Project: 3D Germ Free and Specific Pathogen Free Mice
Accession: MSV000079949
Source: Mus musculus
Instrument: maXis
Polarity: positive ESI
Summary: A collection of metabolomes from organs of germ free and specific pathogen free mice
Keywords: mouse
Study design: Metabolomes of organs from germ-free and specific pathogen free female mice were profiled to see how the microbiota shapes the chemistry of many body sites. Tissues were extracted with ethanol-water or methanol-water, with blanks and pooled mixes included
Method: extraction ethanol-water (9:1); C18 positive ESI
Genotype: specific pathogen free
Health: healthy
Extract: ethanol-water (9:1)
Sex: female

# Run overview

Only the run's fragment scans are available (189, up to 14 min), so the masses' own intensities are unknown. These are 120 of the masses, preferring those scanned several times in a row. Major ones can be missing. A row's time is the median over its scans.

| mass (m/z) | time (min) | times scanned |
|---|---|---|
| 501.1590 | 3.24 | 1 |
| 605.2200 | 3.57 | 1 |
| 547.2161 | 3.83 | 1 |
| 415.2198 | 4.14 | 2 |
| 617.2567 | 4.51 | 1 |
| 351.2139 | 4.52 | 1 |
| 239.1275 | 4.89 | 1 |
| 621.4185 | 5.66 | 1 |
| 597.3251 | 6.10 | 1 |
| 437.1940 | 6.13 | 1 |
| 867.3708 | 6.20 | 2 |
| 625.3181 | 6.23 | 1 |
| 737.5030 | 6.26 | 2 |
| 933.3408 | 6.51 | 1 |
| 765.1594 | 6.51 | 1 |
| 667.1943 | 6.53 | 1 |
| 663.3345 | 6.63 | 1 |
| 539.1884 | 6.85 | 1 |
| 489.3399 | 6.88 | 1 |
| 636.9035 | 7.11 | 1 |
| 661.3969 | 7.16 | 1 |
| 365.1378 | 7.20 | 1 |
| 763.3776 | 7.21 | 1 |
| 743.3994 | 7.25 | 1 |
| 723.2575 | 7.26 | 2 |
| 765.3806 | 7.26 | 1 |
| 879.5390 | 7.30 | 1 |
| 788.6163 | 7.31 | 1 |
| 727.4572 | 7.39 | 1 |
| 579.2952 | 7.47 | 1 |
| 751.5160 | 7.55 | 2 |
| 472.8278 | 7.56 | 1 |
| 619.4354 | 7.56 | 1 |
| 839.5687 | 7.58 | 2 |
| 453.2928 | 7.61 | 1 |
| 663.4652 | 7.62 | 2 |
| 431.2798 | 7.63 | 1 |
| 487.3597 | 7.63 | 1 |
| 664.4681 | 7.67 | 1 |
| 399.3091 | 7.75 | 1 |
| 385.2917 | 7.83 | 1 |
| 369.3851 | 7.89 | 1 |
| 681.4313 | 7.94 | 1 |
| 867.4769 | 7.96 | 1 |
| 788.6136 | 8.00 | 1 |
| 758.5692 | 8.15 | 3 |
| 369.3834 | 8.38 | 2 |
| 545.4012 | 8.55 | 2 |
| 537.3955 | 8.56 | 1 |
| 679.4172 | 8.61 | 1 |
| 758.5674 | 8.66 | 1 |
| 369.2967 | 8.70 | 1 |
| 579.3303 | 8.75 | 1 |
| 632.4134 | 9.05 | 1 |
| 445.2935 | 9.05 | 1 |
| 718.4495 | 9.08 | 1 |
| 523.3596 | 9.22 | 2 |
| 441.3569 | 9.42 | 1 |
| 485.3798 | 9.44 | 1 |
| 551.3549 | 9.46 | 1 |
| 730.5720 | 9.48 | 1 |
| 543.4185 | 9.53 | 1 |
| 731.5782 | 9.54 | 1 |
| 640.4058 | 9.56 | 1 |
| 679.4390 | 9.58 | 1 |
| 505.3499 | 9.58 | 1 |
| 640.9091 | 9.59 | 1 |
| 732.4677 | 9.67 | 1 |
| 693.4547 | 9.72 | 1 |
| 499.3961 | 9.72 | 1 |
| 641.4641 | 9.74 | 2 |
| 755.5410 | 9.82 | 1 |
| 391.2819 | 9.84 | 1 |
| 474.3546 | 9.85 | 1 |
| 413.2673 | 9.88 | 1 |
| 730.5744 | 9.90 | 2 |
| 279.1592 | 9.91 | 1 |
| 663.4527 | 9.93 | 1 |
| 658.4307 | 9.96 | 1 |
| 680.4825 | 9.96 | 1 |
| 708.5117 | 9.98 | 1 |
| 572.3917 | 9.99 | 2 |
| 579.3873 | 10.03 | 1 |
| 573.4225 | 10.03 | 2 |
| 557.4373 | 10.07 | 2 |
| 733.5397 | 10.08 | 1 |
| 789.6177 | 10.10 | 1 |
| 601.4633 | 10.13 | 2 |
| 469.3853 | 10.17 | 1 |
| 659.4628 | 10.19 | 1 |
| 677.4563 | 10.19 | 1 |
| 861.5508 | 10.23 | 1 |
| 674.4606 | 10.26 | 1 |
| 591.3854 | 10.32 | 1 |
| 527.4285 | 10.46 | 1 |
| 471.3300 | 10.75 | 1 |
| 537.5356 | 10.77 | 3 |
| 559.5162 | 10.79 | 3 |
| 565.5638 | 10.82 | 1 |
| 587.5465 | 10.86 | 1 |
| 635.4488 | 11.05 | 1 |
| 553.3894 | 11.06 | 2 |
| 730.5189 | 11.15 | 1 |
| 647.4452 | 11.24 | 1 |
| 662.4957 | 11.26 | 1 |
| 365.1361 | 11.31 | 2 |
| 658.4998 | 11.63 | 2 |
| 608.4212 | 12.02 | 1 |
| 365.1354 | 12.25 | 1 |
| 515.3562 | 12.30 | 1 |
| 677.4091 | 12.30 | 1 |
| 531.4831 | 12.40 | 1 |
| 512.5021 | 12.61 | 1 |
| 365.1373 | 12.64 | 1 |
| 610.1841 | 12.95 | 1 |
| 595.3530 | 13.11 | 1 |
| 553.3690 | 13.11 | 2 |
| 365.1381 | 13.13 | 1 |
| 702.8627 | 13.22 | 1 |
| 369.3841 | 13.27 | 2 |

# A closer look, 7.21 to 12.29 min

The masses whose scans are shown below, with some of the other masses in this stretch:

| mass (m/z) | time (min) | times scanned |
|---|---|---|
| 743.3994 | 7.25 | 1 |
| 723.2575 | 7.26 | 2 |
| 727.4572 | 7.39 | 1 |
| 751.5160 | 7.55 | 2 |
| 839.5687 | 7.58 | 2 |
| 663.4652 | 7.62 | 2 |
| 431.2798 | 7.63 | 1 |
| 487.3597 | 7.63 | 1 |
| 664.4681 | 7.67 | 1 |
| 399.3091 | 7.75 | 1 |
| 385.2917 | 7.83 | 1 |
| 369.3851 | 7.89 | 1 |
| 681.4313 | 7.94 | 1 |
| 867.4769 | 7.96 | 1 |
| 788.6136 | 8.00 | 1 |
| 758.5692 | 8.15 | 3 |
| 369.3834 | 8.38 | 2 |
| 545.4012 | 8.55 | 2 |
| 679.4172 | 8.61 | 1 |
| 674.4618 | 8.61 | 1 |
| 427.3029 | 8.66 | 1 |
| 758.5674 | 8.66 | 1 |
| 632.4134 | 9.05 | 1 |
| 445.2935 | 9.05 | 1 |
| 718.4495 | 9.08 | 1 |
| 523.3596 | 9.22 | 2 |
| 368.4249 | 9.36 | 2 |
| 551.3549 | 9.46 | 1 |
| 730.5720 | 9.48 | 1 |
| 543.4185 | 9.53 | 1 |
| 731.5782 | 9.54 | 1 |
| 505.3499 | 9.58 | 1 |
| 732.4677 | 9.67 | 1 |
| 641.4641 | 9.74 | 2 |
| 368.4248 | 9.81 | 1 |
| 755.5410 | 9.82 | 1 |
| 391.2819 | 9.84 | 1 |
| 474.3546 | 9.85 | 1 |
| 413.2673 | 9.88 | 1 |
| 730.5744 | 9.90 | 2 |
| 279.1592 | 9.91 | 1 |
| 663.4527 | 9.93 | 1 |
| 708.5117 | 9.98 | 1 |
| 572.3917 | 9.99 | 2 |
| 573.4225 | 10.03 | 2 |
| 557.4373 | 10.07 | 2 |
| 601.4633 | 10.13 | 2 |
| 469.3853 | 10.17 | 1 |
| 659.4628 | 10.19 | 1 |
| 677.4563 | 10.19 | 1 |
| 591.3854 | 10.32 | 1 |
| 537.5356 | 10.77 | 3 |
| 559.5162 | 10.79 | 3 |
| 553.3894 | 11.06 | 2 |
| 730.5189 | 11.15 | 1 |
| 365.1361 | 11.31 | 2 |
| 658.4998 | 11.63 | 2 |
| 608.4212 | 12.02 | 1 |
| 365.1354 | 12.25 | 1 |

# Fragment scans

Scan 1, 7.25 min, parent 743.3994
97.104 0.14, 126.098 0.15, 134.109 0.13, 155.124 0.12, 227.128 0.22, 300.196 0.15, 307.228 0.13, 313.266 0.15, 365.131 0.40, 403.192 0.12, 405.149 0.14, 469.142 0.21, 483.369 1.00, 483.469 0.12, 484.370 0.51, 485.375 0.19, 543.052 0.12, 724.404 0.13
No confident match or formula.

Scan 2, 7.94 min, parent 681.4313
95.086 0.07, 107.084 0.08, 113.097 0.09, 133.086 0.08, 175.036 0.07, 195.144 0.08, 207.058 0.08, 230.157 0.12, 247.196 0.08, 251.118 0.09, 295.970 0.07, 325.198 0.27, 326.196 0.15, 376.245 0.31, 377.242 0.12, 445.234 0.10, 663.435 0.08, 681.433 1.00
Small ions: 113.097 C7H13O+, 95.086 C7H11+.

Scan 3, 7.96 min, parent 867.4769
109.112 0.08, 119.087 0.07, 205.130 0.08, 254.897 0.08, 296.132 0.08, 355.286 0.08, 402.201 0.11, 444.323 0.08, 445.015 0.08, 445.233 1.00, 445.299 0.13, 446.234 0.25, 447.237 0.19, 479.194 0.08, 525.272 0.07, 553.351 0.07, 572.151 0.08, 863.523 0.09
Best ion formula, uncertain: C40H78NaO14P2+. Another ion of the same compound would help confirm this.
Annotated peaks:
  355.286 C21H39O4+

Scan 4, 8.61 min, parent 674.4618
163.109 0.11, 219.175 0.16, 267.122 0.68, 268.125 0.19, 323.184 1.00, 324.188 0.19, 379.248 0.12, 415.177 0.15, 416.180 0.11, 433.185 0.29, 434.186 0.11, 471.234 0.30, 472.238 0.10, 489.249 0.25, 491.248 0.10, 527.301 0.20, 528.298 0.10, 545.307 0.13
Likely CC(C)(C)c1cc(CCC(=O)OCC(CO)(CO)COC(=O)CCc2cc(C(C)(C)C)c(O)c(C(C)(C)C)c2)cc(C(C)(C)C)c1O (C39H60O8, [M+NH4]+).
Chance of each structure for C39H60O8 [M+NH4]+:
  0.76 CC(C)(C)c1cc(CCC(=O)OCC(CO)(CO)COC(=O)CCc2cc(C(C)(C)C)c(O)c(C(C)(C)C)c2)cc(C(C)(C)C)c1O
  0.24 something else
Annotated peaks:
  219.175 C15H23O+ (*Cc1cc(C(C)(C)C)c(O)c(C(C)(C)C)c1)
  267.122 C14H19O5+
  323.184 C18H27O5+
  379.248 C22H35O5+
  433.185 C23H29O8+
  489.249 C27H37O8+

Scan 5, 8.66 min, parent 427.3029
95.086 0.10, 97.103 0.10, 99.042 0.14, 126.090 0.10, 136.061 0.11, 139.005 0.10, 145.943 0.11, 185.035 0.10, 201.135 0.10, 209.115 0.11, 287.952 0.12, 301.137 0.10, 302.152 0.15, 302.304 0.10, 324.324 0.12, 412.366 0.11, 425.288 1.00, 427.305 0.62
Small ions: 95.086 C7H11+.

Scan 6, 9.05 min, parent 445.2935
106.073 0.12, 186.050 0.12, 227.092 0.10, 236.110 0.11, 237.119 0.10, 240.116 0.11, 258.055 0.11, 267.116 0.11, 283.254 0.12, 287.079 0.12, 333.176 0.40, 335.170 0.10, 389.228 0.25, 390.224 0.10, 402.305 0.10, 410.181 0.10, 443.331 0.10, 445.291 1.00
Best ion formula, uncertain: C25H42NaO5+. Another ion of the same compound would help confirm this.

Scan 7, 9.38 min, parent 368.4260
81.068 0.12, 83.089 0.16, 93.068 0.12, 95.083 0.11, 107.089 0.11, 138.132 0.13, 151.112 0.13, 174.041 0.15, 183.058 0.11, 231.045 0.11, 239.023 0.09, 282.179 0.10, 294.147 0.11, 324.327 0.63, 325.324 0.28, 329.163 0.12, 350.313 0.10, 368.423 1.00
Best ion formula, uncertain: C25H54N+. A better scan would help confirm this. Some main peaks are unassigned, so the spectrum may be mixed.

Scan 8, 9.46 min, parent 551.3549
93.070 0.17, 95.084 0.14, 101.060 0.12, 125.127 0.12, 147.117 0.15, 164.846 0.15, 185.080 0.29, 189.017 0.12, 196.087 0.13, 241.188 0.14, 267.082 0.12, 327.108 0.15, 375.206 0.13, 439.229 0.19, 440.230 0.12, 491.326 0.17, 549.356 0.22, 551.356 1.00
Best ion formula, uncertain: C29H52NaO8+. A better scan would help confirm this.

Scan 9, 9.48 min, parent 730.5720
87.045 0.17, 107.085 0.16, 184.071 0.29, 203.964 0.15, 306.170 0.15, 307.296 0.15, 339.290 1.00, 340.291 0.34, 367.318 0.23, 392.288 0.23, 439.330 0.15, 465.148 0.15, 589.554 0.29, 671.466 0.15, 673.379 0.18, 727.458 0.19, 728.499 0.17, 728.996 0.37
Composition C41H81NO7P+; not identified further.

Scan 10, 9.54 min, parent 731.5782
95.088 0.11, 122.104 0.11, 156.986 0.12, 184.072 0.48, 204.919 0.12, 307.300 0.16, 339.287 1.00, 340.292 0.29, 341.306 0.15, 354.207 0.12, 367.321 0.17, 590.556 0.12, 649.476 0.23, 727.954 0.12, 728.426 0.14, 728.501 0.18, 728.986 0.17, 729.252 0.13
Best ion formula, uncertain: C41H81NO7P+. What was isolated is the M+1 isotope of that ion.

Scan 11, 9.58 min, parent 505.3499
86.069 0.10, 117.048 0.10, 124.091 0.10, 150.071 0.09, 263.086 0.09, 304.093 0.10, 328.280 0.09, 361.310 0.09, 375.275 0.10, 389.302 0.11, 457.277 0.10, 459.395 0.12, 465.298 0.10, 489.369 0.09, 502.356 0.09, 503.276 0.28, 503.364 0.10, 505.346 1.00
No confident match or formula.

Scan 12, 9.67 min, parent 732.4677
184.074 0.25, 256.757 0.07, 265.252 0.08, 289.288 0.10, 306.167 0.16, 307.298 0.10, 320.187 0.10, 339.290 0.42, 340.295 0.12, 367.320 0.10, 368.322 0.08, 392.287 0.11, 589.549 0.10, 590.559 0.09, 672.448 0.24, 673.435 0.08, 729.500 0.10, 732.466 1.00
Mass differences fit C2H4O2 to 672.448.

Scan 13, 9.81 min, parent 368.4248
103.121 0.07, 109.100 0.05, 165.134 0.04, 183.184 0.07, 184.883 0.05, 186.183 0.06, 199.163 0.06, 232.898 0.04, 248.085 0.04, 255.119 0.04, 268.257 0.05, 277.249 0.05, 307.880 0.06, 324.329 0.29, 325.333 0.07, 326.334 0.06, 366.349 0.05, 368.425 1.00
Best ion formula, uncertain: C25H54N+. A better scan would help confirm this.

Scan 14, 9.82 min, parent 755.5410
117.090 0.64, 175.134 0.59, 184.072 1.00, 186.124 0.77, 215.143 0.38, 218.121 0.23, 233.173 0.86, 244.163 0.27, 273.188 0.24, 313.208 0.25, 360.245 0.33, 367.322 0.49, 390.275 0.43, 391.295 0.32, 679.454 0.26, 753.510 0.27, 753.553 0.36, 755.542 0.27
No annotation.

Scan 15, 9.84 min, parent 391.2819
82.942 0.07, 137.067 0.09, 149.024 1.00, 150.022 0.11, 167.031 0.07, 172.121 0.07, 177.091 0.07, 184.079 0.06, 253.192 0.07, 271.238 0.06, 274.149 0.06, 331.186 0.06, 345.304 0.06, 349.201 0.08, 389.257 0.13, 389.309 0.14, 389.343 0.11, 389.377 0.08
[M+H]+ of C24H38O4; a weak lead is Dioctyl Phthalate, CCCCCCCCOC(=O)c1ccccc1C(=O)OCCCCCCCC or something close to it. Likely class: Benzene and substituted derivatives.
Annotated peaks:
  149.024 C8H5O3+
  177.091 C11H13O2+

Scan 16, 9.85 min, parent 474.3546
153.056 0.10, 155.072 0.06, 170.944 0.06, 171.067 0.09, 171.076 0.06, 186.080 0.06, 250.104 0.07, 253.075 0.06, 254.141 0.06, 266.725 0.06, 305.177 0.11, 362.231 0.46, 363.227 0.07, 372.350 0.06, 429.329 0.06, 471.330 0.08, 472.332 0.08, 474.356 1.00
Best ion formula, uncertain: C29H48NO4+. A better scan would help confirm this.

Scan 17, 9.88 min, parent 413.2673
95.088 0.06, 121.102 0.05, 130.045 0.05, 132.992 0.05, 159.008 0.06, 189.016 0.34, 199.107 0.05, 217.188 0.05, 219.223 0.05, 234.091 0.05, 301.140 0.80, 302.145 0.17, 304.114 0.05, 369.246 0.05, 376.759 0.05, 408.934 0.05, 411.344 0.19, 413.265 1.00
[M+Na]+ of C24H38O4; a weak lead is Dioctyl Phthalate, CCCCCCCCOC(=O)c1ccccc1C(=O)OCCCCCCCC or something close to it.
Annotated peaks:
  189.016 C8H6NaO4+
  301.140 C16H22NaO4+
  413.265 C24H38NaO4+ (precursor)

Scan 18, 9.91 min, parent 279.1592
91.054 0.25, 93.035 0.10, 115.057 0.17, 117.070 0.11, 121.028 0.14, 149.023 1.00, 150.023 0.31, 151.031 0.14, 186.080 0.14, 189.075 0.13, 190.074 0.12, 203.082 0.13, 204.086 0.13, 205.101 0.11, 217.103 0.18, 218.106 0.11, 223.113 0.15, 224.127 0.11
C16H23O4+; most likely C16H22O4 as [M+H]+. No structure assigned.

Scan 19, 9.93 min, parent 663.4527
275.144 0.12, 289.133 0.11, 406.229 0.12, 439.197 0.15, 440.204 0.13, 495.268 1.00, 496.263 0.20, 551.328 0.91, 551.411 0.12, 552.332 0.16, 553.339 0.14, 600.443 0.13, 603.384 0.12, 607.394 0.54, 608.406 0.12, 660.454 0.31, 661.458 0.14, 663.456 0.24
Likely Tris(2,4-di-tert-butylphenyl)phosphate, CC(C)(C)c1ccc(OP(=O)(Oc2ccc(C(C)(C)C)cc2C(C)(C)C)Oc2ccc(C(C)(C)C)cc2C(C)(C)C)c(C(C)(C)C)c1 or a close isomer (C42H63O4P, [M+H]+). Likely class: Organic phosphoric acids and derivatives.
Chance of each structure for C42H63O4P [M+H]+:
  0.43 Tris(2,4-di-tert-butylphenyl)phosphate, CC(C)(C)c1ccc(OP(=O)(Oc2ccc(C(C)(C)C)cc2C(C)(C)C)Oc2ccc(C(C)(C)C)cc2C(C)(C)C)c(C(C)(C)C)c1
  0.57 something else
Annotated peaks:
  275.144 C20H19O+
  406.229 C23H35O4P+•
  495.268 C30H40O4P+
  551.328 C34H48O4P+
  607.394 C38H56O4P+
  663.456 C42H64O4P+ (precursor)

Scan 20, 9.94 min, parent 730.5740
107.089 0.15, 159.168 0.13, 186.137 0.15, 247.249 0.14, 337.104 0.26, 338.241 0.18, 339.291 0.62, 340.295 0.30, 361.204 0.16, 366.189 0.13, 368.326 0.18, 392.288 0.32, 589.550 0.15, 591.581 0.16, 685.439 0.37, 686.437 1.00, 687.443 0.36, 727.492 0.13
Best ion formula, uncertain: C41H81NO7P+. A better scan would help confirm this. Some main peaks are unassigned, so the spectrum may be mixed.

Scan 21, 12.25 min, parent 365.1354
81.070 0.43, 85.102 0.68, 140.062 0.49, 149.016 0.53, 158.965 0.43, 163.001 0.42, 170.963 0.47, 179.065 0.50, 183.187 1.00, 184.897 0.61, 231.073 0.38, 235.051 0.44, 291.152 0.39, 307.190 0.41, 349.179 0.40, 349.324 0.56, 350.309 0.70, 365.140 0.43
Small ions: 85.102 C6H13+, 81.070 C6H9+.

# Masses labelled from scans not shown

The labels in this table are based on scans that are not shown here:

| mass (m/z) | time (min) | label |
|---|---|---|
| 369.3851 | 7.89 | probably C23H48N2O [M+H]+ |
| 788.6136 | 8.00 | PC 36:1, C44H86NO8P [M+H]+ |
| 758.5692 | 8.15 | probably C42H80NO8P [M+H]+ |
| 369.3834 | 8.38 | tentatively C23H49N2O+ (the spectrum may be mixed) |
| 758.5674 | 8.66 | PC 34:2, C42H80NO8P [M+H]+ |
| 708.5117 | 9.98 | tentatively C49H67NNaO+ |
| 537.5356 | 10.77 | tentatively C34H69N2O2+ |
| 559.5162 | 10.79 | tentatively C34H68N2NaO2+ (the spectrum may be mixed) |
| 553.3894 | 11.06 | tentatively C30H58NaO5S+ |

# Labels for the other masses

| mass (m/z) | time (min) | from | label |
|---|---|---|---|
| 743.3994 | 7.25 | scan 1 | no label |
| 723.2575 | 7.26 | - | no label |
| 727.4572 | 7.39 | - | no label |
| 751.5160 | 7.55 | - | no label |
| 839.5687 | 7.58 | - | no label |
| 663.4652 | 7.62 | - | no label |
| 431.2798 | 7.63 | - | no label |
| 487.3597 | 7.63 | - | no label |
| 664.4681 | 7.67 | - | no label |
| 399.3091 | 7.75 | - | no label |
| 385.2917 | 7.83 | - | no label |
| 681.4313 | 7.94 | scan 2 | no label |
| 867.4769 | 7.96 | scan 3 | tentatively C40H78NaO14P2+ |
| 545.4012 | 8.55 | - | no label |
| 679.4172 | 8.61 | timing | probably [M+Na]+ of the molecule that gives 674.4618 (C39H60O8), usually a lab contaminant |
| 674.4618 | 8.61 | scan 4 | likely CC(C)(C)c1cc(CCC(=O)OCC(CO)(CO)COC(=O)CCc2cc(C(C)(C)C)c(O)c(C(C)(C)C)c2)cc(C(C)(C)C)c1O, C39H60O8 [M+NH4]+, usually a lab contaminant |
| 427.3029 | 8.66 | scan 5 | no label |
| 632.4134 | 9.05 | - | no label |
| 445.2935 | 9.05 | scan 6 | tentatively C25H42NaO5+ |
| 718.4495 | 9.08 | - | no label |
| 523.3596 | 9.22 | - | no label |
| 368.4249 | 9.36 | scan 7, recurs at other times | tentatively C25H54N+ (the spectrum may be mixed) (perhaps background, or a peak's tail) |
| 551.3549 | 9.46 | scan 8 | tentatively C29H52NaO8+ |
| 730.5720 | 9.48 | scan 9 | probably C41H81NO7P+ |
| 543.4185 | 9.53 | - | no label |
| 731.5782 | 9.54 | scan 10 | perhaps an isotope peak of C41H81NO7P+ |
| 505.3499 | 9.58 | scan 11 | no label |
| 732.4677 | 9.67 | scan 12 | no label |
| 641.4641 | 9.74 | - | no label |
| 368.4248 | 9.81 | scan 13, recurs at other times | tentatively C25H54N+ (perhaps background, or a peak's tail) |
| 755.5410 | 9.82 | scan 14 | no label |
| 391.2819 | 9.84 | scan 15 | tentatively Dioctyl Phthalate or an isomer, C24H38O4 [M+H]+, usually a lab contaminant |
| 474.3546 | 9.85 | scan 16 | tentatively C29H48NO4+ |
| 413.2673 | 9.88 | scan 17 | tentatively Dioctyl Phthalate or an isomer, C24H38O4 [M+Na]+, usually a lab contaminant |
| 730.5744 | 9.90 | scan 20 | tentatively C41H81NO7P+ (the spectrum may be mixed) |
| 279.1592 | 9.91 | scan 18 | probably C16H22O4 [M+H]+ |
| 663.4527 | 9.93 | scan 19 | likely Tris(2,4-di-tert-butylphenyl)phosphate or an isomer, C42H63O4P [M+H]+, usually a lab contaminant |
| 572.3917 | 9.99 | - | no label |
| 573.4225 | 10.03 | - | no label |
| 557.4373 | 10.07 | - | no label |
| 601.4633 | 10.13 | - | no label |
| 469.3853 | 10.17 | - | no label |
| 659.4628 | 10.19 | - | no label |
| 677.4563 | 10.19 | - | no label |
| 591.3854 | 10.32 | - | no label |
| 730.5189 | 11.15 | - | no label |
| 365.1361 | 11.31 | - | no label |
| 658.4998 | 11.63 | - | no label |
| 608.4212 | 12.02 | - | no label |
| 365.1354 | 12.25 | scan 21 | no label |

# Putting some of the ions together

- At 8.61 min, 2 masses probably come from one molecule, likely CC(C)(C)c1cc(CCC(=O)OCC(CO)(CO)COC(=O)CCc2cc(C(C)(C)C)c(O)c(C(C)(C)C)c2)cc(C(C)(C)C)c1O (C39H60O8), usually a lab contaminant: 674.4618 [M+NH4]+ and 679.4172 [M+Na]+.